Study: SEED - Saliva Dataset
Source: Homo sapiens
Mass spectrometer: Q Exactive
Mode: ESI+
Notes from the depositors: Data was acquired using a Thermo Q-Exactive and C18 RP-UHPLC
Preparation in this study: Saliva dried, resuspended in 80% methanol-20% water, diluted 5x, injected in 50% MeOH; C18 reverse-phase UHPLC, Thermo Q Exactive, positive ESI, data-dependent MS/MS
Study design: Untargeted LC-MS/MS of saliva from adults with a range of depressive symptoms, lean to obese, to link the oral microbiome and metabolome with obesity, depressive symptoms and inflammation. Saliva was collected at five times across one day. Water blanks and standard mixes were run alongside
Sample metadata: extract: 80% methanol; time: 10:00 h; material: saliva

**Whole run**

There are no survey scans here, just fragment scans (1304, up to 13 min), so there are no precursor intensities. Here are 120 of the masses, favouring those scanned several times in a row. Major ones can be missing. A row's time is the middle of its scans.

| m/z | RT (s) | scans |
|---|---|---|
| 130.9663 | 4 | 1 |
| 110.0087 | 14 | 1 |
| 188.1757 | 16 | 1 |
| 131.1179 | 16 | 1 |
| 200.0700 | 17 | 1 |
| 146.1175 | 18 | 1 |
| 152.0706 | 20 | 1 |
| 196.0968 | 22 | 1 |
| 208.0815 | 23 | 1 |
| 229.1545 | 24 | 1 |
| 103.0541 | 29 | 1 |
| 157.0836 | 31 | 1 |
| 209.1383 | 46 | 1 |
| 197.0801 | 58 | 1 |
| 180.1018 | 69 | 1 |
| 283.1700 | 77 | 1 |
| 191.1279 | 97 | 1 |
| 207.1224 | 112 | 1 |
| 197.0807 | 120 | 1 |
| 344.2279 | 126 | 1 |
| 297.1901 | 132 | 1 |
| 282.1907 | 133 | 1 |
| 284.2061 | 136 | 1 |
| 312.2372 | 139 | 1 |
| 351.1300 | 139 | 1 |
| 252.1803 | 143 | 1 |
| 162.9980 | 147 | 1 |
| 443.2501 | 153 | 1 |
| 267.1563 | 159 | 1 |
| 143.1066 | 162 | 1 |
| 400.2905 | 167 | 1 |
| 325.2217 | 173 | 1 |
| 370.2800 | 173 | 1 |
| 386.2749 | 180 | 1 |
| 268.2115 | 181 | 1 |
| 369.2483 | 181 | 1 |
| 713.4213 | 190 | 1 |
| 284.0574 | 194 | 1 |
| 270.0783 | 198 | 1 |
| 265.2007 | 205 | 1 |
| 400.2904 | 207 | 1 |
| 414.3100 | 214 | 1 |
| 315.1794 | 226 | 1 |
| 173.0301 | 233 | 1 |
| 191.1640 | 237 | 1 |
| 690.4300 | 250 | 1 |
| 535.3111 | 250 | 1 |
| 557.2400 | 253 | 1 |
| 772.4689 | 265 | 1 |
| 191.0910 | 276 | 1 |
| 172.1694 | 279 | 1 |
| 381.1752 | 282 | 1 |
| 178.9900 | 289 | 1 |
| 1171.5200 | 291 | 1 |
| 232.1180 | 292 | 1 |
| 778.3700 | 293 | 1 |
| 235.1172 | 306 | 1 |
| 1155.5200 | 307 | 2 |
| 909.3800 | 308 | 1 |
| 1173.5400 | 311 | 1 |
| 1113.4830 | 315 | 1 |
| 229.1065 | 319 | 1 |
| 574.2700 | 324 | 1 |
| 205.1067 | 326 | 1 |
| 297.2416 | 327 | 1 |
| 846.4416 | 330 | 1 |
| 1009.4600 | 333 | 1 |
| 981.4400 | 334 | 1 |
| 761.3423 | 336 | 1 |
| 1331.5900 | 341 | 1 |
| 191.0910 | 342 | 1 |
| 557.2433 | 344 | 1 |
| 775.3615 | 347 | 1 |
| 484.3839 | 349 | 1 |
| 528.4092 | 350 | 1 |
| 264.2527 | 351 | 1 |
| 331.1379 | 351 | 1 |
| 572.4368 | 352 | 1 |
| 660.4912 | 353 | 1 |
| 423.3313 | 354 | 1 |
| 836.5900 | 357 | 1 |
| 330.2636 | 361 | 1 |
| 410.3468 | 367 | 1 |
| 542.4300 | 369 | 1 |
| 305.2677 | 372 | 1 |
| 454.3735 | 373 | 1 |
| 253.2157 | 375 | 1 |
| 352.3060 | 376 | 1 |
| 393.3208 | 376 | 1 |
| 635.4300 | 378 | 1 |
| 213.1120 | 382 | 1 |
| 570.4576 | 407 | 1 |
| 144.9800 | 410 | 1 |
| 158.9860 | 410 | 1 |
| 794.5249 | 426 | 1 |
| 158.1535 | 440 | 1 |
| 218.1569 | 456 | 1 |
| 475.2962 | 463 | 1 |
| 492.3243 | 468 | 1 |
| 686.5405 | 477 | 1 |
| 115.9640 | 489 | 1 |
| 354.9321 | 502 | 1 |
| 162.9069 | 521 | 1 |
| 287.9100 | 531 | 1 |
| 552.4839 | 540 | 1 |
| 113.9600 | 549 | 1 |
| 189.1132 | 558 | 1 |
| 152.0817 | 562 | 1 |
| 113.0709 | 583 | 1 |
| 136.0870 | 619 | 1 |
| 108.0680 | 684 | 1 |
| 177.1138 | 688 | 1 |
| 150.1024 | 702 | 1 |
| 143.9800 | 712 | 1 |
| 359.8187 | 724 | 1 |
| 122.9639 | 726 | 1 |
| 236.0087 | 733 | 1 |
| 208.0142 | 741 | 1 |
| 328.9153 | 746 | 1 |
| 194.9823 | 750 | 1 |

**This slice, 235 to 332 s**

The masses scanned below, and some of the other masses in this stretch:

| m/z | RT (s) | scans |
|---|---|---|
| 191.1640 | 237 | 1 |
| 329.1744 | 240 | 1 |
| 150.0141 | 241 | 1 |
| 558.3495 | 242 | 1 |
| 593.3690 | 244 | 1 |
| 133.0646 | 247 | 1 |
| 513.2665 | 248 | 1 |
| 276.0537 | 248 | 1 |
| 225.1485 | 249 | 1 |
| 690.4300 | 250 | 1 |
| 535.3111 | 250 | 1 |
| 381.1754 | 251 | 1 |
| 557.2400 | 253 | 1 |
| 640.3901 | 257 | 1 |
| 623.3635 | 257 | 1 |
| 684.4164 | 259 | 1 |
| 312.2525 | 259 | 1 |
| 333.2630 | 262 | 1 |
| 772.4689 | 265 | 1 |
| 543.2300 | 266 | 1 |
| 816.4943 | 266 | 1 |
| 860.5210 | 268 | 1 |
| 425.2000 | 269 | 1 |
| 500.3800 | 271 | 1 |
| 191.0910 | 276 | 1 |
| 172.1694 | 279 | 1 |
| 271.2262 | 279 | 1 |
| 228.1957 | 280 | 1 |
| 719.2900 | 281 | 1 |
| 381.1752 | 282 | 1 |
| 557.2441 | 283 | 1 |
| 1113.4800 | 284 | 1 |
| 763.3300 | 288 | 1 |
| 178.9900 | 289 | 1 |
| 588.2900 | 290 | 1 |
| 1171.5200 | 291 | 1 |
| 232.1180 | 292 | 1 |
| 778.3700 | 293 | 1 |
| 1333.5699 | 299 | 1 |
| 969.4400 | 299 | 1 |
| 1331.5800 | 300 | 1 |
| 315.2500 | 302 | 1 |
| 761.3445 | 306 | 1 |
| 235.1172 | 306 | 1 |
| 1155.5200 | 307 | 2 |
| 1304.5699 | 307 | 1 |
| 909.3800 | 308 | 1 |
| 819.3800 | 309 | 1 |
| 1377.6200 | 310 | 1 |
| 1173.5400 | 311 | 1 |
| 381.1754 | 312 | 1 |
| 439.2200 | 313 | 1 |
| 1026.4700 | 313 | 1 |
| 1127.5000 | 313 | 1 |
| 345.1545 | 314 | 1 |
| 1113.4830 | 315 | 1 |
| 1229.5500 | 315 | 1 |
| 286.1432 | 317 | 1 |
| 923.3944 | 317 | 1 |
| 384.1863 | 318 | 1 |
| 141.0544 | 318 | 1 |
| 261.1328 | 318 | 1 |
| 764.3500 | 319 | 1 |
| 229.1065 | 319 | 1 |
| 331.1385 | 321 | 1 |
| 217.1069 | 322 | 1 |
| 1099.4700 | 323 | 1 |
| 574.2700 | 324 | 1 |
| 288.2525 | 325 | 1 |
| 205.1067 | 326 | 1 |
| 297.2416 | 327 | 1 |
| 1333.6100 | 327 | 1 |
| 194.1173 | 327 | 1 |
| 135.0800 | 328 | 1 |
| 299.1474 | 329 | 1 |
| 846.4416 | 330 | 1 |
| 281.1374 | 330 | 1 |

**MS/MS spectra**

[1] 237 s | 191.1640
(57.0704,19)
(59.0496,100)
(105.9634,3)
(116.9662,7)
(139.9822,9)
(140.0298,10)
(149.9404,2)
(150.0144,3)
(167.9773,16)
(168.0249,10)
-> Ion C10H23O3+, likely [M+H]+ of C10H22O3; structure open.
Chance of each structure for C10H22O3 [M+H]+: 1-(1-butoxypropan-2-yloxy)propan-2-ol, CCCCOCC(C)OCC(C)O (0.21); 3-(3-butoxypropoxy)propan-1-ol, CCCCOCCCOCCCO (in silico) (0.05); 2-(2-butoxypropoxy)propan-1-ol, CCCCOC(C)COC(C)CO (0.04); other (0.70)
Annotated peaks: 57.0704: C4H9+; 59.0496: C3H7O+

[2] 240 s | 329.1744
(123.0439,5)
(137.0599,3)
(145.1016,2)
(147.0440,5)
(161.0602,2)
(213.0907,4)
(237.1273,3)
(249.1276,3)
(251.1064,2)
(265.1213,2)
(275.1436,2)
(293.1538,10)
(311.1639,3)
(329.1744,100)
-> Composition C20H25O4+; not identified further.
Annotated peaks: 123.0439: C7H7O2+; 137.0599: C8H9O2+; 145.1016: C11H13+; 147.0440: C9H7O2+; 161.0602: C10H9O2+; 213.0907: C14H13O2+; 237.1273: C17H17O+; 249.1276: C18H17O+; 251.1064: C17H15O2+; 265.1213: C18H17O2+; 275.1436: C20H19O+; 293.1538: C20H21O2+; 311.1639: C20H23O3+; 329.1744: C20H25O4+ precursor

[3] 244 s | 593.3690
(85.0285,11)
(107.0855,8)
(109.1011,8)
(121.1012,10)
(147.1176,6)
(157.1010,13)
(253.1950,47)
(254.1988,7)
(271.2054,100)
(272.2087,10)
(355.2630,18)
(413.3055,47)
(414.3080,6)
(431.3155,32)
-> Ion C33H53O9+, likely [M+H]+ of C33H52O9; structure open. Class: Steroids and steroid derivatives.
Annotated peaks: 85.0285: C4H5O2+; 107.0855: C8H11+; 109.1011: C8H13+; 121.1012: C9H13+; 147.1176: C11H15+; 157.1010: C12H13+; 253.1950: C19H25+; 271.2054: C19H27O+; 355.2630: C24H35O2+; 413.3055: C27H41O3+; 431.3155: C27H43O4+

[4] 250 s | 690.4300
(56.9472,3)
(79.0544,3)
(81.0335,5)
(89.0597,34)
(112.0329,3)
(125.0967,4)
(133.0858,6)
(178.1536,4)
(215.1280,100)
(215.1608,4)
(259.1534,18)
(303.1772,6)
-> Ion C31H64NO15+, likely [M+NH4]+ of C31H60O15; structure open.
Chance of each structure for C31H60O15 [M+NH4]+: O=C(O)CCCCCCCC(=O)OCCOCCOCCOCCOCCOCCOCCOCCOCCOCCOCCO (in silico) (0.20); other (0.80)
Annotated peaks: 81.0335: C5H5O+; 89.0597: C4H9O2+; 125.0967: C8H13O+; 133.0858: C6H13O3+; 215.1280: C11H19O4+; 259.1534: C13H23O5+

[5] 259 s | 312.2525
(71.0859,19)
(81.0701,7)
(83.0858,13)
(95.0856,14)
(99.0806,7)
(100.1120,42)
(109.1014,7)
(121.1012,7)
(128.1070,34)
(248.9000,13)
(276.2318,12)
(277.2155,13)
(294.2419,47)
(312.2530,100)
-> Ion formula probably C18H34NO3+.
Annotated peaks: 71.0859: C5H11+; 81.0701: C6H9+; 83.0858: C6H11+; 95.0856: C7H11+; 99.0806: C6H11O+; 100.1120: C6H14N+; 109.1014: C8H13+; 121.1012: C9H13+; 128.1070: C7H14NO+; 276.2318: C18H30NO+; 277.2155: C18H29O2+; 294.2419: C18H32NO2+; 312.2530: C18H34NO3+ precursor

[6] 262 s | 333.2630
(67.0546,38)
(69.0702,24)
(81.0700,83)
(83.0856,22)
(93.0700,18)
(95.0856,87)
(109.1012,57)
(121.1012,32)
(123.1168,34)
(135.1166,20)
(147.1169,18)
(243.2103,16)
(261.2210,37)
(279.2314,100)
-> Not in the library, but it fragments like 13,14-dihydro Prostaglandin F1-alpha (CCCCCC(O)CCC1C(O)CC(O)C1CCCCCCC(=O)O) offset by -26.0157 = -C2H2. Ion C18H37O5+, neutral C18H36O5. Reads as C2H2 fewer. The scaffold is a hypothesis.
Annotated peaks: 67.0546: C5H7+; 69.0702: C5H9+; 81.0700: C6H9+; 83.0856: C6H11+; 93.0700: C7H9+; 95.0856: C7H11+; 109.1012: C8H13+; 121.1012: C9H13+; 123.1168: C9H15+; 135.1166: C10H15+; 147.1169: C11H15+; 243.2103: C18H27+; 261.2210: C18H29O+; 279.2314: C18H31O2+

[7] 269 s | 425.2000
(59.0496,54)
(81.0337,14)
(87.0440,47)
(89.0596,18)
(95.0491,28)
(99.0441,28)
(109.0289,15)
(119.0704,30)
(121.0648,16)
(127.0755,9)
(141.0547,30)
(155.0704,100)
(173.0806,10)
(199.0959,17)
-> Ion formula probably C18H33O11+.
Annotated peaks: 59.0496: C3H7O+; 81.0337: C5H5O+; 87.0440: C4H7O2+; 89.0596: C4H9O2+; 95.0491: C6H7O+; 99.0441: C5H7O2+; 109.0289: C6H5O2+; 119.0704: C5H11O3+; 121.0648: C8H9O+; 127.0755: C7H11O2+; 141.0547: C7H9O3+; 155.0704: C8H11O3+; 173.0806: C8H13O4+; 199.0959: C10H15O4+

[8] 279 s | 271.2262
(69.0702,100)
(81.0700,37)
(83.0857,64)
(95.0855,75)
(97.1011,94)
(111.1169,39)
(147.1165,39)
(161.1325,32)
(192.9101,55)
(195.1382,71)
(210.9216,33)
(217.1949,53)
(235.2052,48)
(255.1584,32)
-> Ion formula probably C16H31O3+.
Annotated peaks: 69.0702: C5H9+; 81.0700: C6H9+; 83.0857: C6H11+; 95.0855: C7H11+; 97.1011: C7H13+; 111.1169: C8H15+; 147.1165: C11H15+; 217.1949: C16H25+; 235.2052: C16H27O+

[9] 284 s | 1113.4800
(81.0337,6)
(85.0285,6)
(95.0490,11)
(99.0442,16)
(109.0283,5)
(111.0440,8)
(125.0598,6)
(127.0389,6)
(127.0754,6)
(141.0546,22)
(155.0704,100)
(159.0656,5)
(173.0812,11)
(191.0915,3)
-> Composition C46H81O30+; not identified further. Another ion of the same compound would help confirm this.
Annotated peaks: 81.0337: C5H5O+; 85.0285: C4H5O2+; 95.0490: C6H7O+; 99.0442: C5H7O2+; 109.0283: C6H5O2+; 111.0440: C6H7O2+; 125.0598: C7H9O2+; 127.0389: C6H7O3+; 127.0754: C7H11O2+; 141.0546: C7H9O3+; 155.0704: C8H11O3+; 159.0656: C7H11O4+; 173.0812: C8H13O4+

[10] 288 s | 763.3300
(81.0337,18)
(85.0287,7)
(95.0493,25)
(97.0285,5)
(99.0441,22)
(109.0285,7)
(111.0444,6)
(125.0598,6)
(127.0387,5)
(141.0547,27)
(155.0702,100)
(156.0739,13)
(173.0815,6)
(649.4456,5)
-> Fragments with one fitting formula: 155.0702 C8H11O3+, 141.0547 C7H9O3+, 125.0598 C7H9O2+, 111.0444 C6H7O2+, 109.0285 C6H5O2+, 99.0441 C5H7O2+, 95.0493 C6H7O+, 85.0287 C4H5O2+, 81.0337 C5H5O+. No formula scored well. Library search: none.

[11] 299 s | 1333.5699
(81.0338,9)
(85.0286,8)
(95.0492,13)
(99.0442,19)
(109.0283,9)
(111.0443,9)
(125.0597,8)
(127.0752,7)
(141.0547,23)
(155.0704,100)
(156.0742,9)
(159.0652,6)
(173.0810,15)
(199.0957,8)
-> Fragments with one fitting formula: 155.0704 C8H11O3+, 141.0547 C7H9O3+, 127.0752 C7H11O2+, 125.0597 C7H9O2+, 111.0443 C6H7O2+, 109.0283 C6H5O2+, 99.0442 C5H7O2+, 95.0492 C6H7O+, 85.0286 C4H5O2+, 81.0338 C5H5O+. No formula scored well. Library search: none.

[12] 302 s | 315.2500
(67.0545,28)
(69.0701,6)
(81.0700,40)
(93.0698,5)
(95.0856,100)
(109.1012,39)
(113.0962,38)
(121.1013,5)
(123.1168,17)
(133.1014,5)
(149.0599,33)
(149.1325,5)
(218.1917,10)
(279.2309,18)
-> Fragments with one fitting formula: 113.0962 C7H13O+, 109.1012 C8H13+, 95.0856 C7H11+, 81.0700 C6H9+, 69.0701 C5H9+, 67.0545 C5H7+. No formula scored well. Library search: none.

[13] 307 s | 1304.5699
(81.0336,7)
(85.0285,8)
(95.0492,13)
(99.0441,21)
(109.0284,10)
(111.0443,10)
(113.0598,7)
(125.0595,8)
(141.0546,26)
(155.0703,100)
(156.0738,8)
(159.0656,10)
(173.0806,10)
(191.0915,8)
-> Fragments with one fitting formula: 155.0703 C8H11O3+, 141.0546 C7H9O3+, 113.0598 C6H9O2+, 111.0443 C6H7O2+, 109.0284 C6H5O2+, 99.0441 C5H7O2+, 95.0492 C6H7O+, 85.0285 C4H5O2+, 81.0336 C5H5O+. No formula scored well. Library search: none.

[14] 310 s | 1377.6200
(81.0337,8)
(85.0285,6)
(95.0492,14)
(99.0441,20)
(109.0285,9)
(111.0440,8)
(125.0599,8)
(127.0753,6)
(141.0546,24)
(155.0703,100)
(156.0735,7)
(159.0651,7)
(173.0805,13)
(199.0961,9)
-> Fragments with one fitting formula: 155.0703 C8H11O3+, 141.0546 C7H9O3+, 127.0753 C7H11O2+, 125.0599 C7H9O2+, 111.0440 C6H7O2+, 109.0285 C6H5O2+, 99.0441 C5H7O2+, 95.0492 C6H7O+, 85.0285 C4H5O2+, 81.0337 C5H5O+. No formula scored well. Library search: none.

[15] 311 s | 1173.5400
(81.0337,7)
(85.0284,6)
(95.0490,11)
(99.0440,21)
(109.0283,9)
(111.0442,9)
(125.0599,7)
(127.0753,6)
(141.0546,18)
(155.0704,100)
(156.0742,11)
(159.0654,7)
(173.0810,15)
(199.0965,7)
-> Fragments with one fitting formula: 159.0654 C7H11O4+, 155.0704 C8H11O3+, 141.0546 C7H9O3+, 127.0753 C7H11O2+, 125.0599 C7H9O2+, 111.0442 C6H7O2+, 109.0283 C6H5O2+, 99.0440 C5H7O2+, 95.0490 C6H7O+, 85.0284 C4H5O2+, 81.0337 C5H5O+. No formula scored well. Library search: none.

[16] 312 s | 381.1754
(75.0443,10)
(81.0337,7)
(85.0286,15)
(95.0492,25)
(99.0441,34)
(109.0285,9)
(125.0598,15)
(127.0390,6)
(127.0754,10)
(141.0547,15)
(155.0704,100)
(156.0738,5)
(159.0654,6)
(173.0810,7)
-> Composition C16H29O10+; not identified further.
Annotated peaks: 75.0443: C3H7O2+; 81.0337: C5H5O+; 85.0286: C4H5O2+; 95.0492: C6H7O+; 99.0441: C5H7O2+; 109.0285: C6H5O2+; 125.0598: C7H9O2+; 127.0390: C6H7O3+; 127.0754: C7H11O2+; 141.0547: C7H9O3+; 155.0704: C8H11O3+; 159.0654: C7H11O4+; 173.0810: C8H13O4+

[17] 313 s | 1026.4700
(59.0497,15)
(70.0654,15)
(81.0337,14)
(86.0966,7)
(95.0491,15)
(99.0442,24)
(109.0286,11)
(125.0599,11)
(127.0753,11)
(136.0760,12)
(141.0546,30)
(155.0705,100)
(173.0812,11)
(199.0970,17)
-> Fragments with one fitting formula: 155.0705 C8H11O3+, 141.0546 C7H9O3+, 136.0760 C8H10NO+, 127.0753 C7H11O2+, 125.0599 C7H9O2+, 109.0286 C6H5O2+, 99.0442 C5H7O2+, 95.0491 C6H7O+, 86.0966 C5H12N+, 81.0337 C5H5O+, 70.0654 C4H8N+, 59.0497 C3H7O+. No formula scored well. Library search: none.

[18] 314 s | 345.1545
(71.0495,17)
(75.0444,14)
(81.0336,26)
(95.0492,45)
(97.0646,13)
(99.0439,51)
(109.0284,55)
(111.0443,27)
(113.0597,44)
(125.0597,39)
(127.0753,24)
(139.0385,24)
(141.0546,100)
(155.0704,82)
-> Composition C16H25O8+; not identified further.
Annotated peaks: 71.0495: C4H7O+; 75.0444: C3H7O2+; 81.0336: C5H5O+; 95.0492: C6H7O+; 97.0646: C6H9O+; 99.0439: C5H7O2+; 109.0284: C6H5O2+; 111.0443: C6H7O2+; 113.0597: C6H9O2+; 125.0597: C7H9O2+; 127.0753: C7H11O2+; 139.0385: C7H7O3+; 141.0546: C7H9O3+; 155.0704: C8H11O3+

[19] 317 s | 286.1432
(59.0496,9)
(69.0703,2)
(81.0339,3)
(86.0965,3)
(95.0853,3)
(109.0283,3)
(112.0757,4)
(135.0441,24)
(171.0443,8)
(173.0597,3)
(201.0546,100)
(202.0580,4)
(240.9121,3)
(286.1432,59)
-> C17H19NO3, [M+H]+: Piperine or an isomer (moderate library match). c1cc2c(cc1C=CC=CC(=O)N1CCCCC1)OCO2.
Annotated peaks: 69.0703: C5H9+; 86.0965: C5H12N+; 112.0757: C6H10NO+; 135.0441: C8H7O2+; 171.0443: C11H7O2+; 173.0597: C11H9O2+; 201.0546: C12H9O3+; 286.1432: C17H20NO3+ precursor

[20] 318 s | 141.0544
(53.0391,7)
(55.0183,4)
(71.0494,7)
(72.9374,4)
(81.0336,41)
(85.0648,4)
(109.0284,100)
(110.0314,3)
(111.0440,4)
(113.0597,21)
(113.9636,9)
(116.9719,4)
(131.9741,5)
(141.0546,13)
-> Composition C7H9O3+; not identified further.
Annotated peaks: 53.0391: C4H5+; 71.0494: C4H7O+; 81.0336: C5H5O+; 85.0648: C5H9O+; 109.0284: C6H5O2+; 111.0440: C6H7O2+; 113.0597: C6H9O2+; 141.0546: C7H9O3+ precursor

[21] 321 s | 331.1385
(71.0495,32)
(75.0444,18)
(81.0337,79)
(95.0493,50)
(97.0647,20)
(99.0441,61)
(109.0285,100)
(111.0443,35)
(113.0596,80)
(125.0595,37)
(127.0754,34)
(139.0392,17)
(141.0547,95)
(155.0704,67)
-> Ion formula probably C15H23O8+.
Annotated peaks: 71.0495: C4H7O+; 75.0444: C3H7O2+; 81.0337: C5H5O+; 95.0493: C6H7O+; 97.0647: C6H9O+; 99.0441: C5H7O2+; 109.0285: C6H5O2+; 111.0443: C6H7O2+; 113.0596: C6H9O2+; 125.0595: C7H9O2+; 127.0754: C7H11O2+; 139.0392: C7H7O3+; 141.0547: C7H9O3+; 155.0704: C8H11O3+

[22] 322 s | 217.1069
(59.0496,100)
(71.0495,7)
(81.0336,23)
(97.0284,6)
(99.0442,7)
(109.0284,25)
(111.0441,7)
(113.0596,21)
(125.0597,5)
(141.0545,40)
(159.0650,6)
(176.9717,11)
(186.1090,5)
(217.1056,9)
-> Composition C10H17O5+; not identified further.
Annotated peaks: 59.0496: C3H7O+; 71.0495: C4H7O+; 81.0336: C5H5O+; 97.0284: C5H5O2+; 99.0442: C5H7O2+; 109.0284: C6H5O2+; 111.0441: C6H7O2+; 113.0596: C6H9O2+; 125.0597: C7H9O2+; 141.0545: C7H9O3+; 159.0650: C7H11O4+; 217.1056: C10H17O5+ precursor

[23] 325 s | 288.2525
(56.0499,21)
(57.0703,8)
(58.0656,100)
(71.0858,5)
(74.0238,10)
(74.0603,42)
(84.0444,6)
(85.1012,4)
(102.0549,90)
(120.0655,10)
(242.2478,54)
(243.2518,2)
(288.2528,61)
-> Ion C16H34NO3+, likely [M+H]+ of C16H33NO3; structure open. Class: Carboxylic acids and derivatives.
Annotated peaks: 56.0499: C3H6N+; 57.0703: C4H9+; 58.0656: C3H8N+; 71.0858: C5H11+; 74.0238: C2H4NO2+; 74.0603: C3H8NO+; 84.0444: C4H6NO+; 102.0549: C4H8NO2+; 120.0655: C4H10NO3+; 242.2478: C15H32NO+; 288.2528: C16H34NO3+ precursor

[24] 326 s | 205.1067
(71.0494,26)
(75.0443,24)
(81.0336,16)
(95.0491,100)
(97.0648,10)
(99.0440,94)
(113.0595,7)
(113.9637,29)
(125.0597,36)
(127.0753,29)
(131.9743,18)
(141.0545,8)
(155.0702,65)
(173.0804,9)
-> Composition C9H17O5+; not identified further.
Annotated peaks: 71.0494: C4H7O+; 75.0443: C3H7O2+; 81.0336: C5H5O+; 95.0491: C6H7O+; 97.0648: C6H9O+; 99.0440: C5H7O2+; 113.0595: C6H9O2+; 125.0597: C7H9O2+; 127.0753: C7H11O2+; 141.0545: C7H9O3+; 155.0702: C8H11O3+; 173.0804: C8H13O4+

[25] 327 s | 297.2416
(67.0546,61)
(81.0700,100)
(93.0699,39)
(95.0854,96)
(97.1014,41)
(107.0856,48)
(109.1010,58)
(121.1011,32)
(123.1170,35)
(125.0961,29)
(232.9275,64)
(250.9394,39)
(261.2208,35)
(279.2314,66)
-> Composition C18H33O3+; not identified further.
Annotated peaks: 67.0546: C5H7+; 81.0700: C6H9+; 93.0699: C7H9+; 95.0854: C7H11+; 97.1014: C7H13+; 107.0856: C8H11+; 109.1010: C8H13+; 121.1011: C9H13+; 123.1170: C9H15+; 125.0961: C8H13O+; 261.2208: C18H29O+; 279.2314: C18H31O2+

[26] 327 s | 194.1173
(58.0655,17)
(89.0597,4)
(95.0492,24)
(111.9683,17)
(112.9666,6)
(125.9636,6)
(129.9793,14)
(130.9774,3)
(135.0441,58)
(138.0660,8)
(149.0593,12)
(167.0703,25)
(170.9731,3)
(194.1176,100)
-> Composition C11H16NO2+; not identified further.
Annotated peaks: 58.0655: C3H8N+; 95.0492: C6H7O+; 135.0441: C8H7O2+; 149.0593: C9H9O2+; 194.1176: C11H16NO2+ precursor

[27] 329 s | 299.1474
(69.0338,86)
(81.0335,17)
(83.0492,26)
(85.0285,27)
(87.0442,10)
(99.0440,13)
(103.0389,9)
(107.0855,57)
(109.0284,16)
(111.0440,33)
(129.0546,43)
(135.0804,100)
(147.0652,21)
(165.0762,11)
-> Ion C15H23O6+, likely [M+H]+ of C15H22O6; structure open.
Chance of each structure for C15H22O6 [M+H]+: Cc1ccc(C2OCC(O)C(C(O)C(O)CO)O2)cc1C (0.14); Cc1ccc(C2OC(CO)C(O)C(C(O)CO)O2)cc1C (0.11); Cc1ccc(C2OCC(O)C(C(O)C(O)CO)O2)c(C)c1 (0.05); other (0.70)
Annotated peaks: 69.0338: C4H5O+; 81.0335: C5H5O+; 83.0492: C5H7O+; 85.0285: C4H5O2+; 87.0442: C4H7O2+; 99.0440: C5H7O2+; 103.0389: C4H7O3+; 107.0855: C8H11+; 109.0284: C6H5O2+; 111.0440: C6H7O2+; 129.0546: C6H9O3+; 135.0804: C9H11O+; 147.0652: C6H11O4+; 165.0762: C6H13O5+

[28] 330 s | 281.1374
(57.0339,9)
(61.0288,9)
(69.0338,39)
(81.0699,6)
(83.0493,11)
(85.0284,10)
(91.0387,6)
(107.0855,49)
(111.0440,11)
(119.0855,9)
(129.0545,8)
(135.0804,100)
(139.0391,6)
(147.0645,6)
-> Elutes with scan 27, and together they fit one molecule, C15H22O6, as [M+H]+ there and [M+H-H2O]+ here. So this ion is probably C15H21O5+.
Chance of each structure for C15H22O6 [M+H-H2O]+: Cc1ccc(C2OC(CO)C(O)C(C(O)CO)O2)cc1C (0.27); Cc1ccc(C2OCC(O)C(C(O)C(O)CO)O2)cc1C (0.09); Cc1ccc(C2OCC(O)C(C(O)C(O)CO)O2)c(C)c1 (0.07); other (0.57)
Annotated peaks: 57.0339: C3H5O+; 61.0288: C2H5O2+; 69.0338: C4H5O+; 81.0699: C6H9+; 83.0493: C5H7O+; 85.0284: C4H5O2+; 91.0387: C3H7O3+; 107.0855: C8H11+; 111.0440: C6H7O2+; 119.0855: C9H11+; 129.0545: C6H9O3+; 135.0804: C9H11O+; 139.0391: C7H7O3+; 147.0645: C6H11O4+

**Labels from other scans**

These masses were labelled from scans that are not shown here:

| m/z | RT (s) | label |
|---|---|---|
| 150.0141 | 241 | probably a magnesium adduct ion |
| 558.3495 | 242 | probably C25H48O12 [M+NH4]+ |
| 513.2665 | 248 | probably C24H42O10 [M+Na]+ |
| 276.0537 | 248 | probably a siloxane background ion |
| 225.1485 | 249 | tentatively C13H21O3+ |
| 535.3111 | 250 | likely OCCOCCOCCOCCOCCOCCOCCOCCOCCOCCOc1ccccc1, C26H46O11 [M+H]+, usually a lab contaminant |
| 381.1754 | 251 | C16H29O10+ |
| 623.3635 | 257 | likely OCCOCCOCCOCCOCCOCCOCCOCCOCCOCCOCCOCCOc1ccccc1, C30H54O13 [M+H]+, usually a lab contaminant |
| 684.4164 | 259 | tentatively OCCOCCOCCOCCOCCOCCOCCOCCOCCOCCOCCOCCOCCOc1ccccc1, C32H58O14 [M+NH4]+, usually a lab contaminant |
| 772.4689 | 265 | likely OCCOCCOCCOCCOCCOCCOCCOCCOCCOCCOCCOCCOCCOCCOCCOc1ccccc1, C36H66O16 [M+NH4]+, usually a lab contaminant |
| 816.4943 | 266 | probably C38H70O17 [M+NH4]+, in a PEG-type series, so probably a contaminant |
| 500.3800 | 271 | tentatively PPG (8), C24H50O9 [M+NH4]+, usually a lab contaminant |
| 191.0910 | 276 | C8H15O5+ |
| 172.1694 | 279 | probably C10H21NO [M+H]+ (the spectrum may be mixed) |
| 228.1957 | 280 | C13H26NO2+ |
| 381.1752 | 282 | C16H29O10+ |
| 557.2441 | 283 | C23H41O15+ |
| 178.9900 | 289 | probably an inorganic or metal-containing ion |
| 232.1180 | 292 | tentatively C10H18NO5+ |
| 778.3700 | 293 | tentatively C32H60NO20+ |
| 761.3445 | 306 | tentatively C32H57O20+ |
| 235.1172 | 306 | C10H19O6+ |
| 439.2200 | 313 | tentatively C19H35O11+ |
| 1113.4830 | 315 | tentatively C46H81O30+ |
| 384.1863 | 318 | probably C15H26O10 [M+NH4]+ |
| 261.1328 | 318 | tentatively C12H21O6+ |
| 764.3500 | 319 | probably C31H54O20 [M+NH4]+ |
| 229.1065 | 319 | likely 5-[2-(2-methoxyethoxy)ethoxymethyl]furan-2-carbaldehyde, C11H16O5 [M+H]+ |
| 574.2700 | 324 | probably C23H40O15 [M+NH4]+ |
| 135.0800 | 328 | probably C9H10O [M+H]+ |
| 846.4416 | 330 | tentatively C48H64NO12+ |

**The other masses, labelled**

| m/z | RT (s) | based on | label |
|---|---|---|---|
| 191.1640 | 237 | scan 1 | probably C10H22O3 [M+H]+ |
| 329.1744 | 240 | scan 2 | C20H25O4+ |
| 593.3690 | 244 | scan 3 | probably C33H52O9 [M+H]+ |
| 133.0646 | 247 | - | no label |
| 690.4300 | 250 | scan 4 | probably C31H60O15 [M+NH4]+ |
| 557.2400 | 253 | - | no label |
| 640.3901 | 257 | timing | probably [M+NH4]+ of the molecule that gives 623.3635 (C30H54O13), usually a lab contaminant |
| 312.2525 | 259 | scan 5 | tentatively C18H34NO3+ |
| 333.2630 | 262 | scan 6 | C18H37O5+ |
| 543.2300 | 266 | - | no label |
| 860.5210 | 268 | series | probably a PEG-type polymer or detergent, in a series with steps of C2H4O |
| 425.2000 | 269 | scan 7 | tentatively C18H33O11+ |
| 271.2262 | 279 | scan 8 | tentatively C16H31O3+ |
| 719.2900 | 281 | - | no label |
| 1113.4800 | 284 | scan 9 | probably C46H81O30+ |
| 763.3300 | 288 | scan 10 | no label |
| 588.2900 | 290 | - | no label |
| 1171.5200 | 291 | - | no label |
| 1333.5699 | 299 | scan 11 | no label |
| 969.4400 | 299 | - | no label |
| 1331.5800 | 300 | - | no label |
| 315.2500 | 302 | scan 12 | no label |
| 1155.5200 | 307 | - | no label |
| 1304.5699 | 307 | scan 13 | no label |
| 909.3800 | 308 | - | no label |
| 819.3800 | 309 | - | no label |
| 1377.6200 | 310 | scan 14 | no label |
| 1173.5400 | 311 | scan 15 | no label |
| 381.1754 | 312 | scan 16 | C16H29O10+ |
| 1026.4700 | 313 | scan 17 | no label |
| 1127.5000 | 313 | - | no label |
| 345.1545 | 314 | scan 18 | C16H25O8+ |
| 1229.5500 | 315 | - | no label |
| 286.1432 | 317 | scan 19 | tentatively Piperine or an isomer, C17H19NO3 [M+H]+ |
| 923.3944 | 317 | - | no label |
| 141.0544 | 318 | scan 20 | C7H9O3+ |
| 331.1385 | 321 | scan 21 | tentatively C15H23O8+ |
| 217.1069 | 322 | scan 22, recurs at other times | C10H17O5+ (perhaps background, or a peak's tail) |
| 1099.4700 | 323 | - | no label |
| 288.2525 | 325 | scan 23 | probably C16H33NO3 [M+H]+ |
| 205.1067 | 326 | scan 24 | C9H17O5+ |
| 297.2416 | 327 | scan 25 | C18H33O3+ |
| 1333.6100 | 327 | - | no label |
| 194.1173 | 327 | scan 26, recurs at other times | C11H16NO2+ (perhaps background, or a peak's tail) |
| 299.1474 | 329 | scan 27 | probably C15H22O6 [M+H]+ |
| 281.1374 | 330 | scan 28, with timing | probably [M+H-H2O]+ of the molecule that gives 299.1474 (C15H22O6) |

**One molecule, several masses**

- At 257 s, 2 masses probably come from one molecule, likely OCCOCCOCCOCCOCCOCCOCCOCCOCCOCCOCCOCCOc1ccccc1 (C30H54O13), usually a lab contaminant: 623.3635 [M+H]+ and 640.3901 [M+NH4]+.
- At 329 s, 2 masses probably come from one molecule, C15H22O6: 299.1474 [M+H]+ and 281.1374 [M+H-H2O]+.